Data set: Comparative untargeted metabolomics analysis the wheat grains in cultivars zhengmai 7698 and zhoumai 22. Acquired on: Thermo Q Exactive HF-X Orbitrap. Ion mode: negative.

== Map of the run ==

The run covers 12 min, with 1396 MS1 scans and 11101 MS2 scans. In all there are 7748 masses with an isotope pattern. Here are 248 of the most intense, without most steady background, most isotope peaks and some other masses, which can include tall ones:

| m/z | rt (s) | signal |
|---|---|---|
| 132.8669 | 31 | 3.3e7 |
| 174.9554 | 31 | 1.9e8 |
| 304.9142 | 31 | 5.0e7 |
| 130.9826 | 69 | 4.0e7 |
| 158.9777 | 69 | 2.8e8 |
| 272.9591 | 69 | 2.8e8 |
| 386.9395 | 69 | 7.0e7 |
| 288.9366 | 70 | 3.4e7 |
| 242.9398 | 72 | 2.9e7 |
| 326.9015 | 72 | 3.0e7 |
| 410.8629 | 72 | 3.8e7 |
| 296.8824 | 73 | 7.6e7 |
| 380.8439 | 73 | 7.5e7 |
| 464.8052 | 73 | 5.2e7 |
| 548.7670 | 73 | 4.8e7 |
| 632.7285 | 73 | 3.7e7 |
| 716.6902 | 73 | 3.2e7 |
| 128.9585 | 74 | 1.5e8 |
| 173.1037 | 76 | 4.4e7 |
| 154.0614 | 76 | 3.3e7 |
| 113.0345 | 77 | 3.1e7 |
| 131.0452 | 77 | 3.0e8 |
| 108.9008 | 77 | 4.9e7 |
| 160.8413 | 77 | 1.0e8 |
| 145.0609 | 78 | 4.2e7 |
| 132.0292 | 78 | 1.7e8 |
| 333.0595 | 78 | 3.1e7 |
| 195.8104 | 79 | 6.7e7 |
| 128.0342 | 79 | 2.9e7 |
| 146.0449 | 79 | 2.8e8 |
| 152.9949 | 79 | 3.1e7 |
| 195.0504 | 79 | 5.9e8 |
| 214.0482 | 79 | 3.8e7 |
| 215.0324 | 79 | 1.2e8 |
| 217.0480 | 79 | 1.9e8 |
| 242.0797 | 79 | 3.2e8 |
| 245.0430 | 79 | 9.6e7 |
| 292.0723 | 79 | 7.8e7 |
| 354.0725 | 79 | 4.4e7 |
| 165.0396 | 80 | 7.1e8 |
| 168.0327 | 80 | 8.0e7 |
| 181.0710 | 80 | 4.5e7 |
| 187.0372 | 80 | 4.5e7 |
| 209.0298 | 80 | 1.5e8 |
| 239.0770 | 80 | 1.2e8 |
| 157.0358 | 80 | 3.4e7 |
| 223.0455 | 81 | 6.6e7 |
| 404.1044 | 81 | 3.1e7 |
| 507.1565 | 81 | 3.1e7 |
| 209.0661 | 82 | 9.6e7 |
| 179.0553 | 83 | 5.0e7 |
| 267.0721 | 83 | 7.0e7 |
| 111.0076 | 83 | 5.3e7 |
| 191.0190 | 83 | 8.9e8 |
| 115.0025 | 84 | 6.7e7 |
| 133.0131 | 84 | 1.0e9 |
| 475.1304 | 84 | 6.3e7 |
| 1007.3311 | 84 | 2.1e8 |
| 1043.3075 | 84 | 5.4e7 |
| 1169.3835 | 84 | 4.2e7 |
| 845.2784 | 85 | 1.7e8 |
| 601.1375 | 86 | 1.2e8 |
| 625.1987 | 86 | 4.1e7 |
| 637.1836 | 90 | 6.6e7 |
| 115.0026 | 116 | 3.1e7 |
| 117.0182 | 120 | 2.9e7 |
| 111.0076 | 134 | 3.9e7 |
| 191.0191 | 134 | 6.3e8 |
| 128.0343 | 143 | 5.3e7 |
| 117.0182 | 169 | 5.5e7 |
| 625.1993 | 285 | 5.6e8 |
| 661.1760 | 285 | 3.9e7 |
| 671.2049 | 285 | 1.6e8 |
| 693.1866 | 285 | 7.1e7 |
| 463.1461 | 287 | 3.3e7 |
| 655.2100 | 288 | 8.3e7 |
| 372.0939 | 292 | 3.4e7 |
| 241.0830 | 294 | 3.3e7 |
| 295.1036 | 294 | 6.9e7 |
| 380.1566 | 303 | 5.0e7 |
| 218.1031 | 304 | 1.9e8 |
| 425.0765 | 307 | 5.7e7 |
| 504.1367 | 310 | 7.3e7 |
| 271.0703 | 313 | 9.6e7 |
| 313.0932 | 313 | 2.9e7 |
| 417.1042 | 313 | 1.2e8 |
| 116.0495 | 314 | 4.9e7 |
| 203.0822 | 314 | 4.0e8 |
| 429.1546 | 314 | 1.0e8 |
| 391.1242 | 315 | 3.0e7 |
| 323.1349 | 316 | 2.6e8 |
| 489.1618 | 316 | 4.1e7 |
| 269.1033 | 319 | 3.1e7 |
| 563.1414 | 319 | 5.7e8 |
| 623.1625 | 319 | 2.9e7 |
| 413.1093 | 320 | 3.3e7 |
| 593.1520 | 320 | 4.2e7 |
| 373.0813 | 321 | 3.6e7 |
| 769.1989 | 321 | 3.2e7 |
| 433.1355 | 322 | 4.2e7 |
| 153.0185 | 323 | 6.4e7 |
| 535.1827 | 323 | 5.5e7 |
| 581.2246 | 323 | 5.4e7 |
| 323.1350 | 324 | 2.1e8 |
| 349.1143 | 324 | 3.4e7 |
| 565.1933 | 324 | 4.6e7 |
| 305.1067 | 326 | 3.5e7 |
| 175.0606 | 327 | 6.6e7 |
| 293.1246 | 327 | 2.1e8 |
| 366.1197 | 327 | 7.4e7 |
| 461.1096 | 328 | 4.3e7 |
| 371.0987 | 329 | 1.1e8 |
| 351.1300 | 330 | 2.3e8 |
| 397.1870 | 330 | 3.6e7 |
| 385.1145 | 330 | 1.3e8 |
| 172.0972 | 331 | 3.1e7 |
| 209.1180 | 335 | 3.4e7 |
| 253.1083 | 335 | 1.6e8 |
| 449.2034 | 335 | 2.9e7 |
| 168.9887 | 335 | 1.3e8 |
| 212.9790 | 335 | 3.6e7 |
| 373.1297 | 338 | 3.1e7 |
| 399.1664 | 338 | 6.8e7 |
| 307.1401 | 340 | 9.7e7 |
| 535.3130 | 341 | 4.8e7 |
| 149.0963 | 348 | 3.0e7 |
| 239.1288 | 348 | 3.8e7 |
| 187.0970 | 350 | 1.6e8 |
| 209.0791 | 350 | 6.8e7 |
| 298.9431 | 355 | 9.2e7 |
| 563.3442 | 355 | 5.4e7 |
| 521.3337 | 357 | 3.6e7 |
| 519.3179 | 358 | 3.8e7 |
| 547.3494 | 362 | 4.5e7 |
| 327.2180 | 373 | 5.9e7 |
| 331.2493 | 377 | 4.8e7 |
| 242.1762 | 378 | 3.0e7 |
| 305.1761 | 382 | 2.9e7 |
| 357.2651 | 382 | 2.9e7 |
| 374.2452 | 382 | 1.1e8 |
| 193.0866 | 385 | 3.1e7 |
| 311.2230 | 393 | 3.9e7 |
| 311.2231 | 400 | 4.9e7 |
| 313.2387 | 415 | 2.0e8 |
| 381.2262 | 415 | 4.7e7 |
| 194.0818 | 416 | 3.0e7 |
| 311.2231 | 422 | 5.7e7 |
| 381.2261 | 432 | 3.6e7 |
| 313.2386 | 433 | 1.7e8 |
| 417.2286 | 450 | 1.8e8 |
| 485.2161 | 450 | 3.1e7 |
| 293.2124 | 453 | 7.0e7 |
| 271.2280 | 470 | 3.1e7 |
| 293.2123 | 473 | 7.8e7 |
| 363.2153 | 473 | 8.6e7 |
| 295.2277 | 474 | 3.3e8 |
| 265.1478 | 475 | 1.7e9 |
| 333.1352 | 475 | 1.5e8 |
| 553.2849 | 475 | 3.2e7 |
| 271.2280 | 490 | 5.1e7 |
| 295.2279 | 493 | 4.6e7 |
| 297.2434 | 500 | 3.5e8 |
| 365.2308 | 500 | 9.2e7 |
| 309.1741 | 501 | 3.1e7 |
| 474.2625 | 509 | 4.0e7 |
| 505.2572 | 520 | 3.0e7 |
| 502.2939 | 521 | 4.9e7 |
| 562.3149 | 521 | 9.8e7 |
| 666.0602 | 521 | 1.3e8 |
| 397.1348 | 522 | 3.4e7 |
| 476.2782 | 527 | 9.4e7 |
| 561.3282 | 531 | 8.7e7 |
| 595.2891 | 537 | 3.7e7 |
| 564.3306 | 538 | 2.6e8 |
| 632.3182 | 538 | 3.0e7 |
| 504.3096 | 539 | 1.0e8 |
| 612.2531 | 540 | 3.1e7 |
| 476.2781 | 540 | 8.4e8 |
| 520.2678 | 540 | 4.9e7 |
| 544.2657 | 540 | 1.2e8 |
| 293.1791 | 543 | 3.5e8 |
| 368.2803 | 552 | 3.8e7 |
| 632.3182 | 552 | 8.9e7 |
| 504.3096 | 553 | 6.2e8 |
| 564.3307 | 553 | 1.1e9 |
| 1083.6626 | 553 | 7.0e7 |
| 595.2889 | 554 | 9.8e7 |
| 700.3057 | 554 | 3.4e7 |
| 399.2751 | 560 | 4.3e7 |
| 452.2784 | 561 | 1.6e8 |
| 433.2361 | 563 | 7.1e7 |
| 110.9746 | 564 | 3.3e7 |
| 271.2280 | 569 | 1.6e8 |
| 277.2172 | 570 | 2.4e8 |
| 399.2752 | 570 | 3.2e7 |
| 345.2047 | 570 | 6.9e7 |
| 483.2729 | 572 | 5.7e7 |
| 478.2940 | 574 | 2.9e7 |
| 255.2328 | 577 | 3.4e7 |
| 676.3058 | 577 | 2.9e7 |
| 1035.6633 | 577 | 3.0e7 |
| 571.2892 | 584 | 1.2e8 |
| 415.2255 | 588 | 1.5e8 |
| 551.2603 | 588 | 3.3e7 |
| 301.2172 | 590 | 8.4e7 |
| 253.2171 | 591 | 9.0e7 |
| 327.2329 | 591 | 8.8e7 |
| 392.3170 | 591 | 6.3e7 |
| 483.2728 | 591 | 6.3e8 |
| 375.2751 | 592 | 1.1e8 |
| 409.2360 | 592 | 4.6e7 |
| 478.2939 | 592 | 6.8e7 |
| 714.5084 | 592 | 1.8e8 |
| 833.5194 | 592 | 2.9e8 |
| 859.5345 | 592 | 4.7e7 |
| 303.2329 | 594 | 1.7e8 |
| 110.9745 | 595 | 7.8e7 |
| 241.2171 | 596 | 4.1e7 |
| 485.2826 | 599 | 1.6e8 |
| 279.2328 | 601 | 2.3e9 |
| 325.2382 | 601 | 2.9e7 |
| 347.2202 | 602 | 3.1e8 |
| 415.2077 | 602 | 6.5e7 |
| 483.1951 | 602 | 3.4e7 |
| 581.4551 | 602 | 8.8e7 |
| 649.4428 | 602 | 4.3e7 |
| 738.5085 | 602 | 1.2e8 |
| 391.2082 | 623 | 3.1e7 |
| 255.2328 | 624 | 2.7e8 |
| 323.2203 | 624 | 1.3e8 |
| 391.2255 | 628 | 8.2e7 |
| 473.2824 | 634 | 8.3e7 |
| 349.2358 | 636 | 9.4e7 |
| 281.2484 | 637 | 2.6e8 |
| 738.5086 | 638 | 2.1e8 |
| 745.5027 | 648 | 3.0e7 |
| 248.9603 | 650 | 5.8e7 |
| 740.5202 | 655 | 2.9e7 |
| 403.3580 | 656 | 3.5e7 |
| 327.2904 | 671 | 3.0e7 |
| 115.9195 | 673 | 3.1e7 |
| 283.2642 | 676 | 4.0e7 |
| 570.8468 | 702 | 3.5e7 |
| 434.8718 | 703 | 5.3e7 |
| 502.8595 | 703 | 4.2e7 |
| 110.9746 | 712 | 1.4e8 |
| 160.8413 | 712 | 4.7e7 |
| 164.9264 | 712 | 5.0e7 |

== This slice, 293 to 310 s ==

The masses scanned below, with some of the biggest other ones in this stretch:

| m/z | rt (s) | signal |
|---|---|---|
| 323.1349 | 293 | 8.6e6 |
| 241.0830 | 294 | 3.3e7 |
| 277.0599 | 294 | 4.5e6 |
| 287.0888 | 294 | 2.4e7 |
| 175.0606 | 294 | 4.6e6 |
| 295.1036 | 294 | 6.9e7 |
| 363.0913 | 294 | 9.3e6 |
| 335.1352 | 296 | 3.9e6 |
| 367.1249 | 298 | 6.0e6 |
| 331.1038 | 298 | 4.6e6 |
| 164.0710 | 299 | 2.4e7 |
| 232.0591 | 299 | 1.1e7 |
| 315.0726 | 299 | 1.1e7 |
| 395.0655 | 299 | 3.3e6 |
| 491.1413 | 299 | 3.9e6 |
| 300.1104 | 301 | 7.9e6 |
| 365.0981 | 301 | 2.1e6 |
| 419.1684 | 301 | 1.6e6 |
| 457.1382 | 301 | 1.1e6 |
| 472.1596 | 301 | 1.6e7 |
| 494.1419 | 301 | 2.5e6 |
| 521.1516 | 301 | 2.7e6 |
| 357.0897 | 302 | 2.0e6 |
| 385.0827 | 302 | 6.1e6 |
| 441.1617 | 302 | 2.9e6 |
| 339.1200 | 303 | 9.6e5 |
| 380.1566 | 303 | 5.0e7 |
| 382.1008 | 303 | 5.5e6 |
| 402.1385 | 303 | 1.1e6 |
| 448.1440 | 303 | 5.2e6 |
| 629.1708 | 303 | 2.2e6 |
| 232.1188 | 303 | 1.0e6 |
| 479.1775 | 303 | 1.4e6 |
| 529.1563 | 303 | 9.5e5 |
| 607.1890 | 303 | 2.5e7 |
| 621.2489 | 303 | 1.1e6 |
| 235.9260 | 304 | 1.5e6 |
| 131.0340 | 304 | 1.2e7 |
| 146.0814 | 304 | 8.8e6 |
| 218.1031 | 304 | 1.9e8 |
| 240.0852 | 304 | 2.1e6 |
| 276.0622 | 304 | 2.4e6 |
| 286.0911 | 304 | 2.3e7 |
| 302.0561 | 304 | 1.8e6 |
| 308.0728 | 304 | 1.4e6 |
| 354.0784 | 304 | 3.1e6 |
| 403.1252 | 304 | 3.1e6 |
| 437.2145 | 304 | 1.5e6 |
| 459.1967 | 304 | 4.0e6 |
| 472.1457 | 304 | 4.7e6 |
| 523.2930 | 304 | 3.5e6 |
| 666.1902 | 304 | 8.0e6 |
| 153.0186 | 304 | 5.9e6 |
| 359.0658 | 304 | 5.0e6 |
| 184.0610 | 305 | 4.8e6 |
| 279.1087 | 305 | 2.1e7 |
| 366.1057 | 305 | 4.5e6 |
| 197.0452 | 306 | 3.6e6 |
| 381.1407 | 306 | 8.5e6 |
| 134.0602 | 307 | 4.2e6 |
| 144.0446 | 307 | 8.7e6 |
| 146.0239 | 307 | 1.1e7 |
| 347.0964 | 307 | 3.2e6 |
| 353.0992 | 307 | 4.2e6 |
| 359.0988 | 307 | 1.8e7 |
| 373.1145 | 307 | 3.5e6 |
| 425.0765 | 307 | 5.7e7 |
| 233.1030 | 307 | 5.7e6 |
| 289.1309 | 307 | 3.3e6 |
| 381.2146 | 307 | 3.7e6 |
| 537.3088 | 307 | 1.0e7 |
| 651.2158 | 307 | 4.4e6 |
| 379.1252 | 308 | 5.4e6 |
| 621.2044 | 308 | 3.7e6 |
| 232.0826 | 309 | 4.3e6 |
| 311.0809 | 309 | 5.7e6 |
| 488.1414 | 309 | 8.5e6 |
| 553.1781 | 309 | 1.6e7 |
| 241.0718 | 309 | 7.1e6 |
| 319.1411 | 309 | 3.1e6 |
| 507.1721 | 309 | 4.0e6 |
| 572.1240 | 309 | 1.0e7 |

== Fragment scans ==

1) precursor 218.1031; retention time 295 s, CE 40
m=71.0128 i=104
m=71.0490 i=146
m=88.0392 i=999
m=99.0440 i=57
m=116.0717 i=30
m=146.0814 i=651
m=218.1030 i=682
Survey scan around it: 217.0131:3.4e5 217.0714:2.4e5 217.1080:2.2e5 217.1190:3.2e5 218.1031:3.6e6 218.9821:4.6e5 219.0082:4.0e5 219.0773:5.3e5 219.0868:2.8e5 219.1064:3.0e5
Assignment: pantothenic acid, C9H17NO5, [M-H]-, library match (level 2). SMILES CC(C)(CO)C(O)C(=O)NCCC(=O)O. (Organic oxygen compounds / Organooxygen compounds).
Annotated peaks:
m/z 71.0128 C3H3O2-
m/z 71.0490 C4H7O-
m/z 88.0392 C3H6NO2-
m/z 99.0440 C5H7O2-
m/z 116.0717 C5H10NO2-
m/z 146.0814 C6H12NO3-
m/z 218.1030 C9H16NO5- precursor

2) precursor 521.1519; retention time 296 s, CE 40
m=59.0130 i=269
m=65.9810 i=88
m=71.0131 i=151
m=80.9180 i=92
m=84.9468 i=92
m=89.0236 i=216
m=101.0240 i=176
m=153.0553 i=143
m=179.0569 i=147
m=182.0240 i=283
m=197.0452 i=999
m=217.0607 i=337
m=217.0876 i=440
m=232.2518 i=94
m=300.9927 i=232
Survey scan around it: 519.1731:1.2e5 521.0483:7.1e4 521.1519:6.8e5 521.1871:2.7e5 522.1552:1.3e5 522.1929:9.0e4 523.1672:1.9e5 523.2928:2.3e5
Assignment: The ion is C21H29O15-.
Annotated peaks:
m/z 59.0130 C2H3O2-
m/z 71.0131 C3H3O2-
m/z 89.0236 C3H5O3-
m/z 101.0240 C4H5O3-
m/z 153.0553 C8H9O3-
m/z 197.0452 C9H9O5-

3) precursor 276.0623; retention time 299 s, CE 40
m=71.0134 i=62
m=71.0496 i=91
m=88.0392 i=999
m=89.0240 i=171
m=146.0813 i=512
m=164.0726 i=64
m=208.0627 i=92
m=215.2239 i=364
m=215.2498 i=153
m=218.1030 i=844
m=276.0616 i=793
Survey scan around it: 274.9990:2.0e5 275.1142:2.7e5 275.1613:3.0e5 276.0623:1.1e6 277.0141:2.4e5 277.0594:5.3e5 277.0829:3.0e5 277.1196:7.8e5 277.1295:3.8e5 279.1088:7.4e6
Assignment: No annotation.

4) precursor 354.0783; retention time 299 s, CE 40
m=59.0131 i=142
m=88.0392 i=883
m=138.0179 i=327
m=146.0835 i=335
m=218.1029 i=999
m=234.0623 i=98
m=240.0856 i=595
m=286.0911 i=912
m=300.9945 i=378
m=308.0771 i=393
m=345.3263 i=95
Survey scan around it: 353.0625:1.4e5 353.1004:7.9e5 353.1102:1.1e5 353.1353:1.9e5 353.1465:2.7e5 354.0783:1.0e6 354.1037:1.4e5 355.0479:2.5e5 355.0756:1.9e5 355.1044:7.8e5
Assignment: Not annotated.

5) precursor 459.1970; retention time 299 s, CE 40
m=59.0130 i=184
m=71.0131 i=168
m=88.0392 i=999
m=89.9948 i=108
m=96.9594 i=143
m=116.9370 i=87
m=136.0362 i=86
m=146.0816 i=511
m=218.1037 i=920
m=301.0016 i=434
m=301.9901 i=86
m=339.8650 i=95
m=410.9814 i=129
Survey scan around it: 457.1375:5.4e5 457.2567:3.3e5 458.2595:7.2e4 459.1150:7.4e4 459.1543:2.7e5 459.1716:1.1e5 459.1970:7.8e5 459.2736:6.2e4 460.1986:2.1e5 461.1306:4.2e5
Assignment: Appears at about the same time as scan 1, and the two masses fit one molecule, C9H17NO5, as [M-H]- there and [2M+Na-2H]- here. From this scan alone: No confident match or formula.

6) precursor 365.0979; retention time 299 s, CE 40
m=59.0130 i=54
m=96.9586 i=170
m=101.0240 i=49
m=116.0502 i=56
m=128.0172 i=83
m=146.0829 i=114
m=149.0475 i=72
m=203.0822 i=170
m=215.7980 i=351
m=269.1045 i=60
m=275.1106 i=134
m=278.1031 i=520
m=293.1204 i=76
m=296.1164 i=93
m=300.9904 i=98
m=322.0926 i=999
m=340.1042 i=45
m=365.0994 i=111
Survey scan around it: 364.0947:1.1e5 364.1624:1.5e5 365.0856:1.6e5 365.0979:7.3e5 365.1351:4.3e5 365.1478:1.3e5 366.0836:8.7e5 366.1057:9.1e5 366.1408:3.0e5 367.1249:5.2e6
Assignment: The ion is C15H14N6NaO4-. Another ion of the same compound would help confirm this. The spectrum may be mixed.

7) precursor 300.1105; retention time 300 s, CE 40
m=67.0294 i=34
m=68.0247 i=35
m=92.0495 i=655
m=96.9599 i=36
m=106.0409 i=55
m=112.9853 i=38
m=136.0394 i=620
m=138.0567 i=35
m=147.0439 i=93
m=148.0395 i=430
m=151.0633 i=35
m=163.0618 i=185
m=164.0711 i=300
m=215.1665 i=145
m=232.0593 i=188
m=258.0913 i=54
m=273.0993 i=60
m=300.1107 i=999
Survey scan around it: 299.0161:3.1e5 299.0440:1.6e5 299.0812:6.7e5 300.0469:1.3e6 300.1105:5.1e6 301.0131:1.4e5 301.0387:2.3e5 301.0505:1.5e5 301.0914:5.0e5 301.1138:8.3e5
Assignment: No annotation.

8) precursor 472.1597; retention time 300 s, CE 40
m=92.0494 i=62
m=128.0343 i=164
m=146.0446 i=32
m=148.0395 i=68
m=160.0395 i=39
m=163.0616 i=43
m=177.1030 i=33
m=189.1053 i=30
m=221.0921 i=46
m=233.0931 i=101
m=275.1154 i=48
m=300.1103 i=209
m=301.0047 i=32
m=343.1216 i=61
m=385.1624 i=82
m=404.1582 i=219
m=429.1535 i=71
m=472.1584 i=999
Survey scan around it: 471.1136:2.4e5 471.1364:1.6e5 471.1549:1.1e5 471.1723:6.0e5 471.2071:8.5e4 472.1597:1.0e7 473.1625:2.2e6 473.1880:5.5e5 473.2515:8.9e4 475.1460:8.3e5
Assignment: Not annotated.

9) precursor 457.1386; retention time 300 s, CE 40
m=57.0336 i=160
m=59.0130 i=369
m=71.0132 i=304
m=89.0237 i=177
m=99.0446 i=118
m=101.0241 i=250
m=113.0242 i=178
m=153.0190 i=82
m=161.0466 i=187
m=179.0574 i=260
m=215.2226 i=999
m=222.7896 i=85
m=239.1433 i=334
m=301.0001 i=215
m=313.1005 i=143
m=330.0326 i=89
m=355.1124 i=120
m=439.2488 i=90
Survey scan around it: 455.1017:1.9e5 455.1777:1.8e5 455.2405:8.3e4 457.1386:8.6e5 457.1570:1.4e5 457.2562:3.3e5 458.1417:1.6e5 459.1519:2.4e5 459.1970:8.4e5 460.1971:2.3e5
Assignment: Best ion formula, uncertain: C17H29O12S-.

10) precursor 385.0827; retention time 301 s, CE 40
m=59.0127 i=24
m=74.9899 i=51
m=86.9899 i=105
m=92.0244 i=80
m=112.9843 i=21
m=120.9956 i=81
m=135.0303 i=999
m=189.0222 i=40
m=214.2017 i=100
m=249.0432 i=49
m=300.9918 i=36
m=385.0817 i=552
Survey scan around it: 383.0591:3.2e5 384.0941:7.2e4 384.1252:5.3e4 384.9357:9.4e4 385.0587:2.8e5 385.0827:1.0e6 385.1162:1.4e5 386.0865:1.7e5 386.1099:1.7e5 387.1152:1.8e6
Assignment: Formula candidates: C14H17N4O7S-, score 0.59. Top candidate: [M-H]- of C14H18N4O7S. If C14H17N4O7S-: assigned product ions: 135.0303 C5H3N4O-, 120.9956 C3H5O3S-, 92.0244 C4H2N3-, 86.9899 C3H3OS-, 74.9899 C2H3OS-.

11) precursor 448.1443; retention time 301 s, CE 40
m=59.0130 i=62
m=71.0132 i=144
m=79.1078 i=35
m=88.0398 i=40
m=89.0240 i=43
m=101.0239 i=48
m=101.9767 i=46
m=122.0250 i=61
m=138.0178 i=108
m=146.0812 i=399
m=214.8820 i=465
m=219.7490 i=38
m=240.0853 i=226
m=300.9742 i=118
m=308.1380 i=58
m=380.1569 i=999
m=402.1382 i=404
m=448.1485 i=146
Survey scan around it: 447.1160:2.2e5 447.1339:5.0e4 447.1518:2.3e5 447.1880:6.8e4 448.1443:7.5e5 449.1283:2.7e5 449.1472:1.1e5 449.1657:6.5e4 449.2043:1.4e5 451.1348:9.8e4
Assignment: Best ion formula, uncertain: C16H27NNaO12-. Another ion of the same compound would help confirm this.

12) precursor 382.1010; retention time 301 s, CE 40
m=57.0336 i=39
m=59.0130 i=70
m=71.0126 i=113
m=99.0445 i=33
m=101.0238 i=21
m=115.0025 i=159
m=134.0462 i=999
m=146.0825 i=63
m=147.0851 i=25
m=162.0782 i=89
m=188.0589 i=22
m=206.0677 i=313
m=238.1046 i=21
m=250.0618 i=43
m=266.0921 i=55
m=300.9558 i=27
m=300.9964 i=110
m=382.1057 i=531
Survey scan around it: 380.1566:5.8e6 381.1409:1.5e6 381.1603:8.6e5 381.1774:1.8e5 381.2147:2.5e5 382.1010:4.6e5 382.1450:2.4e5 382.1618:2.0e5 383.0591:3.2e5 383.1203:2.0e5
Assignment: S-N6-succinyladenosine, C14H17N5O8, [M-H]-, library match (level 2). SMILES n1cn(C2OC(CO)C(O)C2O)c2ncnc(NC(CC(=O)O)C(=O)O)c12.
Annotated peaks:
m/z 71.0126 C3H3O2-
m/z 115.0025 C4H3O4-
m/z 134.0462 C5H4N5- deprotonated adenine
m/z 162.0782 C7H8N5-
m/z 206.0677 C8H8N5O2-

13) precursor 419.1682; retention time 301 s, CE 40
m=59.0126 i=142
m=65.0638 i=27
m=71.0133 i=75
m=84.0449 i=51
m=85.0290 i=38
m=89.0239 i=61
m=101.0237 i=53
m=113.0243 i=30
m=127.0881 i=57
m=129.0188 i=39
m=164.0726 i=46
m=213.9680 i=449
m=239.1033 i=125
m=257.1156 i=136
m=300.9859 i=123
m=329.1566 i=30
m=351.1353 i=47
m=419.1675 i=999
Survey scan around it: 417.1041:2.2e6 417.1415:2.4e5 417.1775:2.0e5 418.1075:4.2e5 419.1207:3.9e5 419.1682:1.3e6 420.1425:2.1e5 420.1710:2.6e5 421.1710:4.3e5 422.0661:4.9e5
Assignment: Mass differences fit C6H12O6 to 239.1033.

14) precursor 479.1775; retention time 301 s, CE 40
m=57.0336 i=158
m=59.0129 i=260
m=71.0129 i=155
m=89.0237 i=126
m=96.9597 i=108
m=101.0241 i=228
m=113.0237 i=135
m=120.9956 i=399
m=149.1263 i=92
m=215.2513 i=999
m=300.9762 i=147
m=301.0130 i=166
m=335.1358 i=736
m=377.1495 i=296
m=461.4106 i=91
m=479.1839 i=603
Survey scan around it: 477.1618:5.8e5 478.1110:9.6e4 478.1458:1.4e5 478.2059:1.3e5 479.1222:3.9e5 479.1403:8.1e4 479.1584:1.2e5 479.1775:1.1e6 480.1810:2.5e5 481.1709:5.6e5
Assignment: Unassigned.

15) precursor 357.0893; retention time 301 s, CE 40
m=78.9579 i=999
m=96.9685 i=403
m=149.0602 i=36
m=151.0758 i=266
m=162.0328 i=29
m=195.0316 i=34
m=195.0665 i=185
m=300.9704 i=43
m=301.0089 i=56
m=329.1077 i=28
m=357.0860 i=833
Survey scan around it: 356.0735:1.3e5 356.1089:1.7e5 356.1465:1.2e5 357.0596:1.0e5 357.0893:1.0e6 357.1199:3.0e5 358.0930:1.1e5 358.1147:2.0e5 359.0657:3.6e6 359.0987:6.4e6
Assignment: Best ion formula, uncertain: C11H22N2O7PS-.
Annotated peaks:
m/z 78.9579 O3P-
m/z 96.9685 H2O4P-
m/z 151.0758 C9H11O2-
m/z 357.0860 C11H22N2O7PS- precursor

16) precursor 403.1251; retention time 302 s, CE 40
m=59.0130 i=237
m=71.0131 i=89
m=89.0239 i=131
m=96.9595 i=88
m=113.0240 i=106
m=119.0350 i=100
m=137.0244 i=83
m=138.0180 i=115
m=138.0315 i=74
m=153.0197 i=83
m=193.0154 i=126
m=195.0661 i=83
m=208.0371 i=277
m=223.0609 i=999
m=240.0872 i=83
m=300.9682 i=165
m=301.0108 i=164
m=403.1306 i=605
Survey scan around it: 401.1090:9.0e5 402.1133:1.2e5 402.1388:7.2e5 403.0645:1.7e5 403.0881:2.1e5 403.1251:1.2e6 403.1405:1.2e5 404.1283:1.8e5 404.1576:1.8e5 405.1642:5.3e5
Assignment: Mass differences fit C6H12O6 to 223.0609.

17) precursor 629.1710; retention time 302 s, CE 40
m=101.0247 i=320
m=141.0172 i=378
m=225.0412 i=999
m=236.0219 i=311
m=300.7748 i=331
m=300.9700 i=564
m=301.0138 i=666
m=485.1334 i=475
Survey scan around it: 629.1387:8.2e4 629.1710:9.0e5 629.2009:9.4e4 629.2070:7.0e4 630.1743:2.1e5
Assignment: Best ion formula, uncertain: C25H34NaO17-. Another ion of the same compound would help confirm this.

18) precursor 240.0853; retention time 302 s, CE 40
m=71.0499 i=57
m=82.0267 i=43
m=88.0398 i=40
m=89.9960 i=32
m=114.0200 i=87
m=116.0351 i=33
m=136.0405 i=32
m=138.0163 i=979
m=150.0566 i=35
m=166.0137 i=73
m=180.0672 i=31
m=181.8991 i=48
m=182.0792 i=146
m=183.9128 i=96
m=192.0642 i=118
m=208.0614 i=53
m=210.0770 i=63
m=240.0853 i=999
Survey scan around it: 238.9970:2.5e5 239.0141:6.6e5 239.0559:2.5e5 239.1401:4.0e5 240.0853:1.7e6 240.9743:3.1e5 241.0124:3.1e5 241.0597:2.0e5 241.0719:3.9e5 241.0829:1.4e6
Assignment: Comes out with scan 1, and together they fit one molecule, C9H17NO5, as [M-H]- there and [M+Na-2H]- here. Best structure, with high confidence: pantothenic acid, CC(C)(CO)C(O)C(=O)NCCC(=O)O (C9H17NO5, [M+Na-2H]-). Likely class: Organooxygen compounds. Another ion of the same compound would help confirm this.
Annotated peaks:
m/z 71.0499 C4H7O-
m/z 82.0267 C2H5NNaO-
m/z 88.0398 C3H6NO2-
m/z 138.0163 C4H5NNaO3-
m/z 182.0792 C7H13NNaO3-
m/z 240.0853 C9H15NNaO5- precursor

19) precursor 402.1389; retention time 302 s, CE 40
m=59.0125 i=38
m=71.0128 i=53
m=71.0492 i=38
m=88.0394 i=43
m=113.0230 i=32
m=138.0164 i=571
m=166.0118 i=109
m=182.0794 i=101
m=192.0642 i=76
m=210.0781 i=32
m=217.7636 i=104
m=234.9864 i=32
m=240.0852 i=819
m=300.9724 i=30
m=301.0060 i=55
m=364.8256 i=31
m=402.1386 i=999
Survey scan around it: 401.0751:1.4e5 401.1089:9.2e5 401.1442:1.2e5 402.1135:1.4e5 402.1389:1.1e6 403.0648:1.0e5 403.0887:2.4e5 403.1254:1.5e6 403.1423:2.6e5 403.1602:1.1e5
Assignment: Mass differences fit C6H10O5 to 240.0852.

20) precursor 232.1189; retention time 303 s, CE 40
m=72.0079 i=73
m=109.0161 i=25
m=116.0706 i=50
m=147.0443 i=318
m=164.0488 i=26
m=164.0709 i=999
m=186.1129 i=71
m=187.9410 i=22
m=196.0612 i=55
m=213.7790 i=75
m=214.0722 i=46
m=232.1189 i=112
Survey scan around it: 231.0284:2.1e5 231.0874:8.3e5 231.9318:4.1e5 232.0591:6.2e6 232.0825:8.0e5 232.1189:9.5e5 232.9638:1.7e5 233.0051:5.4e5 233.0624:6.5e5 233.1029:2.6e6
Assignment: Best ion formula, uncertain: C10H18NO5-. The spectrum may be mixed.
Annotated peaks:
m/z 72.0079 C2H2NO2-
m/z 116.0706 C5H10NO2-
m/z 147.0443 C9H7O2-
m/z 164.0709 C9H10NO2-
m/z 186.1129 C9H16NO3-
m/z 232.1189 C10H18NO5- precursor

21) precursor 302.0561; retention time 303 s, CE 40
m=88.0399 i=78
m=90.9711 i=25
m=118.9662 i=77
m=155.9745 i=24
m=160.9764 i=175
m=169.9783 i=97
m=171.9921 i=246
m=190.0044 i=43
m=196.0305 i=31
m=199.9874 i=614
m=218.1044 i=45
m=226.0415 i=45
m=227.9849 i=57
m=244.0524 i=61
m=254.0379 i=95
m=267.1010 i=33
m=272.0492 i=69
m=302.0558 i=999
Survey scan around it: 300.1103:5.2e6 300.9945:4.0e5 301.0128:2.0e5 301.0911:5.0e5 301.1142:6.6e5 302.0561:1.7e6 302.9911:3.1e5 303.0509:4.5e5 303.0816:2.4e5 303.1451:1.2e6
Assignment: Not annotated.

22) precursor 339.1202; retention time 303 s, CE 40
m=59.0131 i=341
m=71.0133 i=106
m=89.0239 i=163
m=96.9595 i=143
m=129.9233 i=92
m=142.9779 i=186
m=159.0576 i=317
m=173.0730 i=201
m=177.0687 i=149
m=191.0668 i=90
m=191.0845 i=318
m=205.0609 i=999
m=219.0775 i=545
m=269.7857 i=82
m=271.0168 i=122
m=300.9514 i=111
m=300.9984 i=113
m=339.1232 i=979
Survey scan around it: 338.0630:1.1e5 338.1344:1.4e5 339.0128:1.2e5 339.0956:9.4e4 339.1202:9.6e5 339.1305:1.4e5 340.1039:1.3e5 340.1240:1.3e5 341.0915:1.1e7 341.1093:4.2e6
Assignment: Best ion formula, uncertain: C13H21O10-. What was isolated is the M+2 isotope of that ion.

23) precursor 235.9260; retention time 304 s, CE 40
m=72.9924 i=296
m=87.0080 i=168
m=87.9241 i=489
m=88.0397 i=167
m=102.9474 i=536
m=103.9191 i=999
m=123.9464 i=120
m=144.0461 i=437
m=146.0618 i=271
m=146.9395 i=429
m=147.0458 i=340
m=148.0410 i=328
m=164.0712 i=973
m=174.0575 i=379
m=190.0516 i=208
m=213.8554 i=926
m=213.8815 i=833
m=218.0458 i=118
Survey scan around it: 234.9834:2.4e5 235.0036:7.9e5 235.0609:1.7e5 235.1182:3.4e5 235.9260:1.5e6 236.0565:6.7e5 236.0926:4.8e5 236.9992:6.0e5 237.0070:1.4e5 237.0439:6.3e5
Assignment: Reads as inorganic or metal-containing ion. This scan alone may not settle the call.

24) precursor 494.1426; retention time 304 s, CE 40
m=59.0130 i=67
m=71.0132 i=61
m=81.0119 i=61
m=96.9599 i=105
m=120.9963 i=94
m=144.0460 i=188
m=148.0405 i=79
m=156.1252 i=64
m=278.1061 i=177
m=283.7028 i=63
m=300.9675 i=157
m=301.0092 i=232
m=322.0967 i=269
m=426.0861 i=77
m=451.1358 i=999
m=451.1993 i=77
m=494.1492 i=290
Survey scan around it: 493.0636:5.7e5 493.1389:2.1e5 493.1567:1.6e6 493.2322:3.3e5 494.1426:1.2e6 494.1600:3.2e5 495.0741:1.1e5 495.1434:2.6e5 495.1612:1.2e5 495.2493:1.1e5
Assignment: Unassigned.

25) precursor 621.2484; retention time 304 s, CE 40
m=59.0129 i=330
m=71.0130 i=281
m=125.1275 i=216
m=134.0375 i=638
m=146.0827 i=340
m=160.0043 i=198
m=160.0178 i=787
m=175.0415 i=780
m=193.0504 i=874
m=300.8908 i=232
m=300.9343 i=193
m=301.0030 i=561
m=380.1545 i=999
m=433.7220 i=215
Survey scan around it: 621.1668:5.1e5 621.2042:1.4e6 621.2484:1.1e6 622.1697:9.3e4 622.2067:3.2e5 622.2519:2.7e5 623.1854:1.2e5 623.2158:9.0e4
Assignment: No confident match or formula. The spectrum may be mixed.

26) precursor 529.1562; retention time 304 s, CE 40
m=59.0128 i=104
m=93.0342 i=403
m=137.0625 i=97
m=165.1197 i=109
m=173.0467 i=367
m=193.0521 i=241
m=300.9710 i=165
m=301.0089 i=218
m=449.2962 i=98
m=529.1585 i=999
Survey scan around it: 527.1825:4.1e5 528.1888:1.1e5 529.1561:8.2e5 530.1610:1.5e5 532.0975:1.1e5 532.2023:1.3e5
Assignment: Unknown.

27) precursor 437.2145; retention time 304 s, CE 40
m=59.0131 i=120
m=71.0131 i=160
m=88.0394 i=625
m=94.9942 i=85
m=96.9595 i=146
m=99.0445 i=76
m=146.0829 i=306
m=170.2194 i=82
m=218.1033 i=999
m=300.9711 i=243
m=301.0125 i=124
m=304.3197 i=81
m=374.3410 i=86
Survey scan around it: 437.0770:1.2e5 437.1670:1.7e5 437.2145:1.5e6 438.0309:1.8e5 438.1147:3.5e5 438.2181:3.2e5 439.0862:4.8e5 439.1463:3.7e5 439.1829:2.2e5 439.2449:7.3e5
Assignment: Appears at about the same time as scan 1, and together they fit one molecule, C9H17NO5, as [M-H]- there and [2M-H]- here. That would make the ion C18H33N2O10-.

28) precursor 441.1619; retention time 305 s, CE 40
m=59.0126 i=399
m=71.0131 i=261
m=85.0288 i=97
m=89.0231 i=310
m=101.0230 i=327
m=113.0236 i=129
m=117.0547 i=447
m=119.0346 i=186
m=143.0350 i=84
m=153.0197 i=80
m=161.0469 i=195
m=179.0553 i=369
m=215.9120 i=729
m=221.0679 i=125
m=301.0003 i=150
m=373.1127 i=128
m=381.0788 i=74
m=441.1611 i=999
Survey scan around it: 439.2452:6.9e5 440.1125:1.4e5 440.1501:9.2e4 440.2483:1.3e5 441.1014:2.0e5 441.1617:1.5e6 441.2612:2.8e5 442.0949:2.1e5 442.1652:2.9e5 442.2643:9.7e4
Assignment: The ion is C17H29O13-.
Annotated peaks:
m/z 59.0126 C2H3O2-
m/z 71.0131 C3H3O2-
m/z 85.0288 C4H5O2-
m/z 89.0231 C3H5O3-
m/z 101.0230 C4H5O3-
m/z 113.0236 C5H5O3-
m/z 117.0547 C5H9O3-
m/z 119.0346 C4H7O4-
m/z 143.0350 C6H7O4-
m/z 179.0553 C6H11O6-
m/z 373.1127 C16H21O10-
m/z 441.1611 C17H29O13- precursor

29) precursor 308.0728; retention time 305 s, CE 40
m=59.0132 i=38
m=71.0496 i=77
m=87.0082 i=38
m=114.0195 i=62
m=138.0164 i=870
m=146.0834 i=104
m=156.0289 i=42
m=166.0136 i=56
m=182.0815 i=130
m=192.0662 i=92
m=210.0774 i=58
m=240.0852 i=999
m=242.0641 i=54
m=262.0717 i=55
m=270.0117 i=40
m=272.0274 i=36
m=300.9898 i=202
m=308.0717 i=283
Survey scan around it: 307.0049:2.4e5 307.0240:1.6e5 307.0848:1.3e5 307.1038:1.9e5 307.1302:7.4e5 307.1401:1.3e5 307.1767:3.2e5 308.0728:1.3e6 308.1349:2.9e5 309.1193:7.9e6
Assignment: No annotation.

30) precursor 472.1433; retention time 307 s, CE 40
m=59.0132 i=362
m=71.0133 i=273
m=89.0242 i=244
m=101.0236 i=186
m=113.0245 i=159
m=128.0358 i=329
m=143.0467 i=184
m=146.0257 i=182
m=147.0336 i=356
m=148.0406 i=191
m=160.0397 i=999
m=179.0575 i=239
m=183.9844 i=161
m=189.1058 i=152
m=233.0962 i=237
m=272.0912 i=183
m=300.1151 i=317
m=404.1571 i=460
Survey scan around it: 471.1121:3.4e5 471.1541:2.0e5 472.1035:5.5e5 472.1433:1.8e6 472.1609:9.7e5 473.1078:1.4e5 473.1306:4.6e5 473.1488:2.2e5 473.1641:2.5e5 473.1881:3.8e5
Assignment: Not annotated.

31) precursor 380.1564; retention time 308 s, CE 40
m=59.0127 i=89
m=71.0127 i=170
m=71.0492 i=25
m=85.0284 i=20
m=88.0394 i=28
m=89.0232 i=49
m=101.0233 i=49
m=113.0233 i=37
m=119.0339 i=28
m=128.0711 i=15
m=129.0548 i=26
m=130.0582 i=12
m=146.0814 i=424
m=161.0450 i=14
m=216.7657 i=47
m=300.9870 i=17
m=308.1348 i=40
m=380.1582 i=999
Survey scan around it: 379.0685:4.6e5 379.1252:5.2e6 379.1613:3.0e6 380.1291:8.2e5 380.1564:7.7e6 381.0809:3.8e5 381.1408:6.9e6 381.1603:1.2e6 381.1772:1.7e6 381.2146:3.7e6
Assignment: No annotation.

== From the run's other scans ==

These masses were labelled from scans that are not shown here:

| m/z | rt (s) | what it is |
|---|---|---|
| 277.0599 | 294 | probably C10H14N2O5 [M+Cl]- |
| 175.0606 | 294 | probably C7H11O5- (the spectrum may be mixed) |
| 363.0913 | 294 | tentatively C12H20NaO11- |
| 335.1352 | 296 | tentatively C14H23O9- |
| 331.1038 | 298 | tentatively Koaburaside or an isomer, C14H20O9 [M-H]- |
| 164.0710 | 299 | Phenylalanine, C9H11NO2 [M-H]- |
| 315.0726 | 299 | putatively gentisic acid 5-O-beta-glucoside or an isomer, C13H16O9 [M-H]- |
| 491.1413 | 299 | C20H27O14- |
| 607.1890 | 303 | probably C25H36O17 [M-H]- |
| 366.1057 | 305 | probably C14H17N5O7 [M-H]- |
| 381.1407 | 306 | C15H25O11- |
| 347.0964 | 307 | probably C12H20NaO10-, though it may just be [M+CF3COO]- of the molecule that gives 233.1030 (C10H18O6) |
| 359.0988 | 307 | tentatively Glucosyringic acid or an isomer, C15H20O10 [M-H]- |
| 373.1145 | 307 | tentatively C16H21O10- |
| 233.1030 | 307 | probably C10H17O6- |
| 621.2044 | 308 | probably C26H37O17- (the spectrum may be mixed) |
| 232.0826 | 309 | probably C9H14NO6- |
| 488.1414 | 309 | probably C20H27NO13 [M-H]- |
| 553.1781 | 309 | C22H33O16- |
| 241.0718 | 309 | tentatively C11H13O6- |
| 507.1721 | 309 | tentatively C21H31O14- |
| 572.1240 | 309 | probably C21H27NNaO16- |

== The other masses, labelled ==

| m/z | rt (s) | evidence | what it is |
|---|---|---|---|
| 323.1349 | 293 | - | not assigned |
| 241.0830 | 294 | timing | probably [M-H]- of the molecule that gives 277.0599 (C10H14N2O5) |
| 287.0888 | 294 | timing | probably [M+HCOO]- of the molecule that gives 277.0599 (C10H14N2O5) |
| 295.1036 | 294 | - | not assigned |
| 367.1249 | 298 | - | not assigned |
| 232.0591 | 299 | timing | probably [M-H+HCOONa]- of the molecule that gives 164.0710 (Phenylalanine) |
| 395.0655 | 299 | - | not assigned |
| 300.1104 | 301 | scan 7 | not assigned |
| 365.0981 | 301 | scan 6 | probably C15H14N6NaO4- (the spectrum may be mixed) |
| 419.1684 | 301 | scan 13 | not assigned |
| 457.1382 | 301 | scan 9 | tentatively C17H29O12S- |
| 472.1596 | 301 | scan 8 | not assigned |
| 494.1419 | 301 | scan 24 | not assigned |
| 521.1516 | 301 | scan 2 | C21H29O15- |
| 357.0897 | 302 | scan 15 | tentatively C11H22N2O7PS- |
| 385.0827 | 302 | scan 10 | not assigned |
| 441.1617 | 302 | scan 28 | C17H29O13- |
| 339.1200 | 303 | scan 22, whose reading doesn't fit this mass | not assigned |
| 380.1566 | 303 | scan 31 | not assigned |
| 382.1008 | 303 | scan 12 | putatively S-N6-succinyladenosine, C14H17N5O8 [M-H]- |
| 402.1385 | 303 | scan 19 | not assigned |
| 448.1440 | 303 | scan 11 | tentatively C16H27NNaO12- |
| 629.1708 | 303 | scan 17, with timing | probably [M+Na-2H]- of the molecule that gives 607.1890 (C25H36O17) |
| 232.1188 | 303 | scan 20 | tentatively C10H18NO5- (the spectrum may be mixed) |
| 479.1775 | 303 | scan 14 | not assigned |
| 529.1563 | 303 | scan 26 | not assigned |
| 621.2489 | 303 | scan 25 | not assigned |
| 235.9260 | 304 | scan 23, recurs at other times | probably an inorganic or metal-containing ion (perhaps background, or a peak's tail) |
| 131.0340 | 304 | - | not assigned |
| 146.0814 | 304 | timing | probably an in-source fragment of the molecule that gives 218.1031 (putatively pantothenic acid) |
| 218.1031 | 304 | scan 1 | putatively pantothenic acid, C9H17NO5 [M-H]- |
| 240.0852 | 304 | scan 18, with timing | probably [M+Na-2H]- of the molecule that gives 218.1031 (putatively pantothenic acid) |
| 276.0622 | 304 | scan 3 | not assigned |
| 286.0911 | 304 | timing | probably [M-H+HCOONa]- of the molecule that gives 218.1031 (putatively pantothenic acid) |
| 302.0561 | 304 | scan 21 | not assigned |
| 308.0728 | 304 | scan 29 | not assigned |
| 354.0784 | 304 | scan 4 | not assigned |
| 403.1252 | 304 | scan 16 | not assigned |
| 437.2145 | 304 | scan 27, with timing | probably [2M-H]- of the molecule that gives 218.1031 (putatively pantothenic acid) |
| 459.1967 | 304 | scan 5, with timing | probably [2M+Na-2H]- of the molecule that gives 218.1031 (putatively pantothenic acid) |
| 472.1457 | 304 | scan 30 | not assigned |
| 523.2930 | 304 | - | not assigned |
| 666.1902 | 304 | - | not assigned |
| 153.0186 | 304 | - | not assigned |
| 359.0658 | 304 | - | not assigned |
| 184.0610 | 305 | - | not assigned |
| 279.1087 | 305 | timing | probably [M+HCOO]- of the molecule that gives 233.1030 (C10H18O6) |
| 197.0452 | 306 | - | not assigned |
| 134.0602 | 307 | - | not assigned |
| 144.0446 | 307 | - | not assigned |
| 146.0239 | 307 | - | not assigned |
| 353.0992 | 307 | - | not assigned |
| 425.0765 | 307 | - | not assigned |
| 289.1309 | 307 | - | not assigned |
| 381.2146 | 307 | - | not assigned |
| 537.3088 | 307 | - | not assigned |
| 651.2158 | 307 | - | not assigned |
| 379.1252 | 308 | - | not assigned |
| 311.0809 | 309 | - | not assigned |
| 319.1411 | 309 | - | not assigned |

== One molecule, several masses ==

- At 294 s, 3 masses probably come from one molecule, C10H14N2O5: 277.0599 [M+Cl]-, 241.0830 [M-H]- and 287.0888 [M+HCOO]-.
- At 299 s, 2 masses probably come from one molecule, Phenylalanine (C9H11NO2): 164.0710 [M-H]- and 232.0591 [M-H+HCOONa]-.
- At 303 s, 2 masses probably come from one molecule, C25H36O17: 607.1890 [M-H]- and 629.1708 [M+Na-2H]-.
- At 304 s, 6 masses probably come from one molecule, putatively pantothenic acid (C9H17NO5): 218.1031 [M-H]-, 240.0852 [M+Na-2H]-, 286.0911 [M-H+HCOONa]-, 437.2145 [2M-H]-, 459.1967 [2M+Na-2H]- and 146.0814 fragment.
- At 307 s, 2 masses probably come from one molecule, C10H18O6: 233.1030 [M-H]- and 279.1087 [M+HCOO]-.